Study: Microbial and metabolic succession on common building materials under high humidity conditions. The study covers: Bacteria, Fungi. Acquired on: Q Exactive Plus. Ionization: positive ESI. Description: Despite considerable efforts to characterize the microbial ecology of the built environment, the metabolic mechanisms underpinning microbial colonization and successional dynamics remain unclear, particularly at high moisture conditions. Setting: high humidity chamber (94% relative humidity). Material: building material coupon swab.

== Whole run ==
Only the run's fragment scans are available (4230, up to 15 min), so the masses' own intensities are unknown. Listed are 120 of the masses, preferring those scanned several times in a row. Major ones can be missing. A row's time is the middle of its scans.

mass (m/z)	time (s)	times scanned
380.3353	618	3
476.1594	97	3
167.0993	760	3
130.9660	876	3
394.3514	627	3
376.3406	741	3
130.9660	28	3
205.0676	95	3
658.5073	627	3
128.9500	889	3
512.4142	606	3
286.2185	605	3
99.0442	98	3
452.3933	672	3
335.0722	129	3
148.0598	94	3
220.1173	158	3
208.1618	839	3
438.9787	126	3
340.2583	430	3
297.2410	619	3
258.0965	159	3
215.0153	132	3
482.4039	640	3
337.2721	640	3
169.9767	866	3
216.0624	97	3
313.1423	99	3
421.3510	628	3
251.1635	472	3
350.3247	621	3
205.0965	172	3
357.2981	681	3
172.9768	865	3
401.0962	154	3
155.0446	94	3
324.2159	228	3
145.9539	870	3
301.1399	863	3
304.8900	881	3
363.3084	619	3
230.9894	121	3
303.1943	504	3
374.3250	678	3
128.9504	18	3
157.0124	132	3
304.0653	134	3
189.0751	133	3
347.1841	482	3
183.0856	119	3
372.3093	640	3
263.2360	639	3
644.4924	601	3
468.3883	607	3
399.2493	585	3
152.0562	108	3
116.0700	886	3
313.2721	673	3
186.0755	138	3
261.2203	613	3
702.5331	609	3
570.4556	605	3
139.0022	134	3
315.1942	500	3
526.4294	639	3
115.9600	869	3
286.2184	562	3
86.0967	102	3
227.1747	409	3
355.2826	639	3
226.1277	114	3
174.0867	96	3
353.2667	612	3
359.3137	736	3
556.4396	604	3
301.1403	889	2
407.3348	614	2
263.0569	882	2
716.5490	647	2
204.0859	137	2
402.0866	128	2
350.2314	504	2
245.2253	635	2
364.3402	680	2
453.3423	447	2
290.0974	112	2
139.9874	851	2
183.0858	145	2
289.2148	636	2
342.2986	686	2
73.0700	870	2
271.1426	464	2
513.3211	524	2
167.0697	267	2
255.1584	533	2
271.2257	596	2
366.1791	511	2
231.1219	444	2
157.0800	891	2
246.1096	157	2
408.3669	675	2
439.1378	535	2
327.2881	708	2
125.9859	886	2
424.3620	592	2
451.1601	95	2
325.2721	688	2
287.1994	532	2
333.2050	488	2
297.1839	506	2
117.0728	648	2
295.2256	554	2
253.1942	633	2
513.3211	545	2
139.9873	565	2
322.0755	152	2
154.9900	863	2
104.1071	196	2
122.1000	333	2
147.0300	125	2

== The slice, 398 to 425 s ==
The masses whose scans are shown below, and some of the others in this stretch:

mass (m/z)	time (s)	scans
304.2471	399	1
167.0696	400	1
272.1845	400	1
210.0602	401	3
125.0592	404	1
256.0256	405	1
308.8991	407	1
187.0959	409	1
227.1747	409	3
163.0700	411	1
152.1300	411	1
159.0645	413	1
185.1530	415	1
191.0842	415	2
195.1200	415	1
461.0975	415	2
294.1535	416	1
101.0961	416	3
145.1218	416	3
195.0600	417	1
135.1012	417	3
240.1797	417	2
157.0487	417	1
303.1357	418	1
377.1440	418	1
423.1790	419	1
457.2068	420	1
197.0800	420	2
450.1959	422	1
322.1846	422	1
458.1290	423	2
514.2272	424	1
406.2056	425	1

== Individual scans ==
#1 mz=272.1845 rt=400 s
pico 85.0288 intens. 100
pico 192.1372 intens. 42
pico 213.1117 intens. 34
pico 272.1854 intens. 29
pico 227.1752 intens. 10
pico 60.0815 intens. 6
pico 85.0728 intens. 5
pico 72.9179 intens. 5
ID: Fragments are those of a acylcarnitine. Mass fits CAR 7:1, C14H25NO4, as [M+H]+.
Fragment ions:
  272.1854 C14H26NO4+ (precursor)
  213.1117 C11H17O4+ loss of C3H9N
  192.1372 C12H18NO+
  85.0288 C4H5O2+
  60.0815 C3H10N+

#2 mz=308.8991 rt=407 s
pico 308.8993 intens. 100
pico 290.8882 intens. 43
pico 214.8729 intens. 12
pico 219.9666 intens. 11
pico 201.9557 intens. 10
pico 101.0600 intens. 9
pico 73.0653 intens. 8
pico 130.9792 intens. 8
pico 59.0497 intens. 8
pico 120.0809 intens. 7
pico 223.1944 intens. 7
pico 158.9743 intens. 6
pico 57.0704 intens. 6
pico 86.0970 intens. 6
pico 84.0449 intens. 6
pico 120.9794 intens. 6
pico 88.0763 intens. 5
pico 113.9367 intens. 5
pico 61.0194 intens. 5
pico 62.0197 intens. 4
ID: Small ions: 101.0600 C5H9O2+, 88.0763 C4H10NO+, 86.0970 C5H12N+, 84.0449 C4H6NO+, 73.0653 C4H9O+, 59.0497 C3H7O+, 57.0704 C4H9+. No formula scored well. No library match.

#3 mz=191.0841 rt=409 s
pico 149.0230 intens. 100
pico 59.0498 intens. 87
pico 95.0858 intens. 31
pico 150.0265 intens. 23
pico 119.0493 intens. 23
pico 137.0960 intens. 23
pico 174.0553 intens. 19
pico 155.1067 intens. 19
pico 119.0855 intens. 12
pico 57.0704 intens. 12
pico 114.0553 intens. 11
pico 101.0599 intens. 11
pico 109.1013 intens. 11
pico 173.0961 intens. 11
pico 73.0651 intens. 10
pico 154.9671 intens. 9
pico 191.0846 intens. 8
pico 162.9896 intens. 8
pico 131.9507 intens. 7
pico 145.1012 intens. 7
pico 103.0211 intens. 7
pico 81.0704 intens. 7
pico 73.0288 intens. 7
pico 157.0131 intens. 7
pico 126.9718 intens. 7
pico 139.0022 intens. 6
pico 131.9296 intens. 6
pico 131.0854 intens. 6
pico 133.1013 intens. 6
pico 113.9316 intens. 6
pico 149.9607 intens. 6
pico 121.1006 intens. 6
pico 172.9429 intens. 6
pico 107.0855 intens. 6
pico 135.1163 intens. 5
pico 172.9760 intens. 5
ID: Best ion formula, uncertain: C7H15N2O2S+. The call may need more than this one scan.

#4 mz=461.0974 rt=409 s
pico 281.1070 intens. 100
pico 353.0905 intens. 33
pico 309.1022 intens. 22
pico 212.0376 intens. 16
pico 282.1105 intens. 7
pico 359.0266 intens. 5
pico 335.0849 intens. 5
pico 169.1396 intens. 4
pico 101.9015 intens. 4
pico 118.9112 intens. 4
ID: Tentative formulas, best first: C14H26N2O11PS+ 0.23. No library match.

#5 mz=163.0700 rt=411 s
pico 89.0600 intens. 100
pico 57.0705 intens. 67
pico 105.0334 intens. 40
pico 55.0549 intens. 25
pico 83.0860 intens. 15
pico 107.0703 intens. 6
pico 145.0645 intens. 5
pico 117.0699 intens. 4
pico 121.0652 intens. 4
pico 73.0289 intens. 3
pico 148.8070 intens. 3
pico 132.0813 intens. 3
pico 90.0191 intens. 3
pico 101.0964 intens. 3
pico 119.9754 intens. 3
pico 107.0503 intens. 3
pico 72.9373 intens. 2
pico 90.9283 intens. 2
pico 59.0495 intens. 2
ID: Small ions: 107.0703 C4H11O3+, 89.0600 C4H9O2+. No formula scored well. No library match.

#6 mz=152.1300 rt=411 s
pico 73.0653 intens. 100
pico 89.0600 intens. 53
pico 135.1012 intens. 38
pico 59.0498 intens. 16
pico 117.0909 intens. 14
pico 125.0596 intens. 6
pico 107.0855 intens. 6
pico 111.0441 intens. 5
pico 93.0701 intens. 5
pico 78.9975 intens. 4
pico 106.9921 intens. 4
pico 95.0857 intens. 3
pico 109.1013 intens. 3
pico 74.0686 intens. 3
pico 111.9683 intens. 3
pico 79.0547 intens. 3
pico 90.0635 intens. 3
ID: Small ions: 107.0855 C8H11+, 93.0701 C7H9+. No formula scored well. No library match.

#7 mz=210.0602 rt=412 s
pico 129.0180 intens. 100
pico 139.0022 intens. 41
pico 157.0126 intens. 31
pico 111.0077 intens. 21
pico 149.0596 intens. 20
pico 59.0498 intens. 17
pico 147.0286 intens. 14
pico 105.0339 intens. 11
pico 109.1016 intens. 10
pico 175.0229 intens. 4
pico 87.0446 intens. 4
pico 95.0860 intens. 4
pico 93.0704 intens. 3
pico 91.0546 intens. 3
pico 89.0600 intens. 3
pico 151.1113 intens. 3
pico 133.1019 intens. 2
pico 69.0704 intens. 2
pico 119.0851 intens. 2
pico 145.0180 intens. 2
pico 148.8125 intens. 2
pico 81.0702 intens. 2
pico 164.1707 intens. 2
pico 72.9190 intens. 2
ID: Likely Citric acid, O=C(O)CC(O)(CC(=O)O)C(=O)O (C6H8O7, [M+NH4]+).
Fragment ions:
  175.0229 C6H7O6+ loss of H2O + NH3
  157.0126 C6H5O5+ loss of 2 H2O + NH3
  147.0286 C5H7O5+ loss of CH5NO2
  129.0180 C5H5O4+
  111.0077 C5H3O3+
  87.0446 C4H7O2+
  59.0498 C3H7O+
Possible structures for C6H8O7 [M+NH4]+ (probability):
  84% Citric acid, O=C(O)CC(O)(CC(=O)O)C(=O)O
  16% none of these

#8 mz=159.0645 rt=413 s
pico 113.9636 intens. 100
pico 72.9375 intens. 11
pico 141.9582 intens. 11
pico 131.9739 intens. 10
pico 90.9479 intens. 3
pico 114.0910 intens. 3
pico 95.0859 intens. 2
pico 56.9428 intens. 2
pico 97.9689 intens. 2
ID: Ion formula C7H11O4+; adduct and structure open. May be an in-source fragment. Much of the strong signal is not assigned to this ion.

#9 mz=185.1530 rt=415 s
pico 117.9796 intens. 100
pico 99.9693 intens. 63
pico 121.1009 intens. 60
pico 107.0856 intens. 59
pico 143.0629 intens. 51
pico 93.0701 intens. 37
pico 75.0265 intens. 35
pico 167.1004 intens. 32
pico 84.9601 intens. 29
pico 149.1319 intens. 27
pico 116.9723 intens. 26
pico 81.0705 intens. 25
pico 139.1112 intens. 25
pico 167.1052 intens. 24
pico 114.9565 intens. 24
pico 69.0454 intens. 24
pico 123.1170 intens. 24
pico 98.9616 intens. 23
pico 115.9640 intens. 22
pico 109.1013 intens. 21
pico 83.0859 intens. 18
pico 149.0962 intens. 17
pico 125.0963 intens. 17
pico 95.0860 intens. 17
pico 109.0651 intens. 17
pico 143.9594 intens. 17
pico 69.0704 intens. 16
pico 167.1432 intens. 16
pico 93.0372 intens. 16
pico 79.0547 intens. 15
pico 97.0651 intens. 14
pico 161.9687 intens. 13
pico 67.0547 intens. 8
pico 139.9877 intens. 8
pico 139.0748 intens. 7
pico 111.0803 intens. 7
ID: Ion C11H21O2+, likely [M+H]+ of C11H20O2; structure open. Much of the strong signal is not assigned to this ion.

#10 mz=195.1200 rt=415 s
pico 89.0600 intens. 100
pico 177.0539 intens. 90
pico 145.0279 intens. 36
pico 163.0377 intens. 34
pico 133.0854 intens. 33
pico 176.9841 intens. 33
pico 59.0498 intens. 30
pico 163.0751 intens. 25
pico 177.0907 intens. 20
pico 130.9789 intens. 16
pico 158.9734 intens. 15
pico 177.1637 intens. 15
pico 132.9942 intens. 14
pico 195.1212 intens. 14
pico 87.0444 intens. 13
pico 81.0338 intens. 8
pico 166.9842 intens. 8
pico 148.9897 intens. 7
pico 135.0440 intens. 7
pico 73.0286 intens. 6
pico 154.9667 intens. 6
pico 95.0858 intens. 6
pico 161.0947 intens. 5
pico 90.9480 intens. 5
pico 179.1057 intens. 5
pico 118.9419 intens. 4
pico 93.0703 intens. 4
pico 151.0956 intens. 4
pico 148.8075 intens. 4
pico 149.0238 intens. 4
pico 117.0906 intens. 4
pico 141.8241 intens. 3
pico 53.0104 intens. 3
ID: Small ions: 95.0858 C7H11+. No formula scored well. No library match.

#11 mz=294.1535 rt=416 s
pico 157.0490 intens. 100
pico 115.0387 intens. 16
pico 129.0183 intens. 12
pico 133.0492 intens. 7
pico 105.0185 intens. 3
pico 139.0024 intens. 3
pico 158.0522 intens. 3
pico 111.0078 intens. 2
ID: Likely Triethyl citrate, CCOC(=O)CC(O)(CC(=O)OCC)C(=O)OCC (C12H20O7, [M+NH4]+).
Fragment ions:
  157.0490 C7H9O4+
  133.0492 C5H9O4+
  129.0183 C5H5O4+
  115.0387 C5H7O3+
Possible structures for C12H20O7 [M+NH4]+ (probability):
  88% Triethyl citrate, CCOC(=O)CC(O)(CC(=O)OCC)C(=O)OCC
  12% none of these

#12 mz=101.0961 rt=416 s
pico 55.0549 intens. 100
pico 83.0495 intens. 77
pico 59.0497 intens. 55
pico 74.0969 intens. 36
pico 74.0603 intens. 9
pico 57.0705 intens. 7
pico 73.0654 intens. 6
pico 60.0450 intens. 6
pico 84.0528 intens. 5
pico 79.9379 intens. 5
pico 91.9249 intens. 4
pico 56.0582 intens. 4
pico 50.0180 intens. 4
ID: Ion C6H13O+, likely [M+H]+ of C6H12O; structure open.
Fragment ions:
  73.0654 C4H9O+ loss of C2H4
  59.0497 C3H7O+ loss of C3H6
  57.0705 C4H9+ loss of C2H4O
  55.0549 C4H7+ loss of C2H6O
Possible structures for C6H12O [M+H]+ (probability):
  46% Methyl isobutyl ketone, CC(=O)CC(C)C
  54% none of these

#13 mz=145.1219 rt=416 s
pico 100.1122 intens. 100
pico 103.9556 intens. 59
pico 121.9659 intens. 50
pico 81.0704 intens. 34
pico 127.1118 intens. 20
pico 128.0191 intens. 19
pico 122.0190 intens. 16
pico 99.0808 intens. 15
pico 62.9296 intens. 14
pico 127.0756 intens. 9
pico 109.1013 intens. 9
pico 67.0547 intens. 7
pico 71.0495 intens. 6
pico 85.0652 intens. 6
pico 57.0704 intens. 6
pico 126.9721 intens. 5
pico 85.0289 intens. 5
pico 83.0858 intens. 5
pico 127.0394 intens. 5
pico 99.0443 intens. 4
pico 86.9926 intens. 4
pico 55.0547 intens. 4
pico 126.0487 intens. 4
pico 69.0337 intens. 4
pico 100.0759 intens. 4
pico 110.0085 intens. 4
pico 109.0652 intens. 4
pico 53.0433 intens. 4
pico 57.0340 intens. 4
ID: Ion C8H17O2+, likely [M+H]+ of C8H16O2; structure open. Much of the strong signal is not assigned to this ion.

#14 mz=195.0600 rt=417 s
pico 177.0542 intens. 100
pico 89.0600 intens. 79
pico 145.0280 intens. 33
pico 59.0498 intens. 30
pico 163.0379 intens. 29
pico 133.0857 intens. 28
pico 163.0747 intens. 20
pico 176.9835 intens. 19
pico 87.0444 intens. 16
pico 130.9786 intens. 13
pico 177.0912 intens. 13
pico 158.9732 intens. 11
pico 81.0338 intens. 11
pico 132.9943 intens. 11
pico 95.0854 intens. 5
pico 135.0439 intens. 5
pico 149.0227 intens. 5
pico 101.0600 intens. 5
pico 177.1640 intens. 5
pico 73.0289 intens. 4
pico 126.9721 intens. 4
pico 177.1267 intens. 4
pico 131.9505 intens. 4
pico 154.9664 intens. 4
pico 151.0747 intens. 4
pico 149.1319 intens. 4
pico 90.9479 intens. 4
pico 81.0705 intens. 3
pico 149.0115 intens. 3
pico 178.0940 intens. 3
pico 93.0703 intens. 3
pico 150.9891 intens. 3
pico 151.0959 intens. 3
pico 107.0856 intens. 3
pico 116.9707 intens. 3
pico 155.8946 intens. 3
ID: Small ions: 95.0854 C7H11+, 81.0338 C5H5O+. No formula scored well. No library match.

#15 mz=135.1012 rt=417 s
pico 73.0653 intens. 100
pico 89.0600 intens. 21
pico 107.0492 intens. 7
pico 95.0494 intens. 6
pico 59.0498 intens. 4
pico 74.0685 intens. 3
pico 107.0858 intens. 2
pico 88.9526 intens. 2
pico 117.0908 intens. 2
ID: Likely 2-(2-Ethoxyethoxy)ethanol, CCOCCOCCO (C6H14O3, [M+H]+).
Fragment ions:
  89.0600 C4H9O2+ loss of C2H6O
  73.0653 C4H9O+ (piece *CCOCC)
  59.0498 C3H7O+ loss of C3H8O2
Possible structures for C6H14O3 [M+H]+ (probability):
  80% 2-(2-Ethoxyethoxy)ethanol, CCOCCOCCO
  20% none of these

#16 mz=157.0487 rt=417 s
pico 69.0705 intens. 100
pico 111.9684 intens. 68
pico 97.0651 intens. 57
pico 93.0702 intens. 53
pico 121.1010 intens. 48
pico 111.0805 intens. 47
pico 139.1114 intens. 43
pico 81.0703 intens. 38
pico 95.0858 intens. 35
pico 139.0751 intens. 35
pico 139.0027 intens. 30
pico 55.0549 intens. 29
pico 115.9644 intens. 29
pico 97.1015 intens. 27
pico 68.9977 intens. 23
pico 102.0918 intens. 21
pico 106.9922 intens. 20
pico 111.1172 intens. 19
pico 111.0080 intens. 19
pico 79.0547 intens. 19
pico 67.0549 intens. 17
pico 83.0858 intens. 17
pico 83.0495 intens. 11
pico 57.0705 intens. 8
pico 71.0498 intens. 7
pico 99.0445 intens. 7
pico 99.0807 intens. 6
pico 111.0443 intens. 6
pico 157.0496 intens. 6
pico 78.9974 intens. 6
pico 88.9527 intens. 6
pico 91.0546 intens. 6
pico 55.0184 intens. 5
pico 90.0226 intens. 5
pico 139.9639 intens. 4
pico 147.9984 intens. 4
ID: Best ion formula, uncertain: C7H9O4+. May be an in-source fragment. Much of the strong signal is not assigned to this ion.

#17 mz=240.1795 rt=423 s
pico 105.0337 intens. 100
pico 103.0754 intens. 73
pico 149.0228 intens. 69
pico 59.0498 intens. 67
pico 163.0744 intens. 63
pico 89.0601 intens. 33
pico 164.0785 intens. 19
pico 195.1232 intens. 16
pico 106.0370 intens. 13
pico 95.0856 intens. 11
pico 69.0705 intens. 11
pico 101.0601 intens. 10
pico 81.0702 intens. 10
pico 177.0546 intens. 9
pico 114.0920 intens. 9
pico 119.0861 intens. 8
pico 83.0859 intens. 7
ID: Ion formula C10H26NO5+; adduct and structure open.

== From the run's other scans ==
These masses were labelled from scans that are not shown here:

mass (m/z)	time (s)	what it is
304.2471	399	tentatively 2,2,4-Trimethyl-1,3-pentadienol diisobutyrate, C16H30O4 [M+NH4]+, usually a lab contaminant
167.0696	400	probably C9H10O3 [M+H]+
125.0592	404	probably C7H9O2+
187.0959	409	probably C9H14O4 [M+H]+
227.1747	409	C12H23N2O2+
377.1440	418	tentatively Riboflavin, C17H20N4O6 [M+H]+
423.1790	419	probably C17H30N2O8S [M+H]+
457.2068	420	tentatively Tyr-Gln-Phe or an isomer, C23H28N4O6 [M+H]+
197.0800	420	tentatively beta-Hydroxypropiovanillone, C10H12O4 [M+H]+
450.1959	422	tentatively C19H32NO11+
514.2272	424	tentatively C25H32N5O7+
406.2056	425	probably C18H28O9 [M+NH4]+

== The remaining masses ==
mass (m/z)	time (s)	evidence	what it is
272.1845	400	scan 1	CAR 7:1, C14H25NO4 [M+H]+
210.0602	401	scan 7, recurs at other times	likely Citric acid, C6H8O7 [M+NH4]+ (perhaps background, or a peak's tail)
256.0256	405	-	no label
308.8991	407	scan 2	no label
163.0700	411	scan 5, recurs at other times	no label (perhaps background, or a peak's tail)
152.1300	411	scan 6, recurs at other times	no label (perhaps background, or a peak's tail)
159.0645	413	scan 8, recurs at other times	probably C7H11O4+ (the spectrum may be mixed) (perhaps background, or a peak's tail)
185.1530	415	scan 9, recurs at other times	probably C11H20O2 [M+H]+ (the spectrum may be mixed) (perhaps background, or a peak's tail)
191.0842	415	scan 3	tentatively C7H15N2O2S+
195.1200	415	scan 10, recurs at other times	no label (perhaps background, or a peak's tail)
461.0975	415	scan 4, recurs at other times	no label (perhaps background, or a peak's tail)
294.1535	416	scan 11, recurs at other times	likely Triethyl citrate, C12H20O7 [M+NH4]+, usually a lab contaminant (perhaps background, or a peak's tail)
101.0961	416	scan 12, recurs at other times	probably C6H12O [M+H]+ (perhaps background, or a peak's tail)
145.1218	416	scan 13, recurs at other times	probably C8H16O2 [M+H]+ (the spectrum may be mixed) (perhaps background, or a peak's tail)
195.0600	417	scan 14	no label
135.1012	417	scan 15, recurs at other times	likely 2-(2-Ethoxyethoxy)ethanol, C6H14O3 [M+H]+, usually a lab contaminant (perhaps background, or a peak's tail)
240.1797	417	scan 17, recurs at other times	probably C10H26NO5+ (perhaps background, or a peak's tail)
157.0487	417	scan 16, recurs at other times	tentatively C7H9O4+ (the spectrum may be mixed) (perhaps background, or a peak's tail)
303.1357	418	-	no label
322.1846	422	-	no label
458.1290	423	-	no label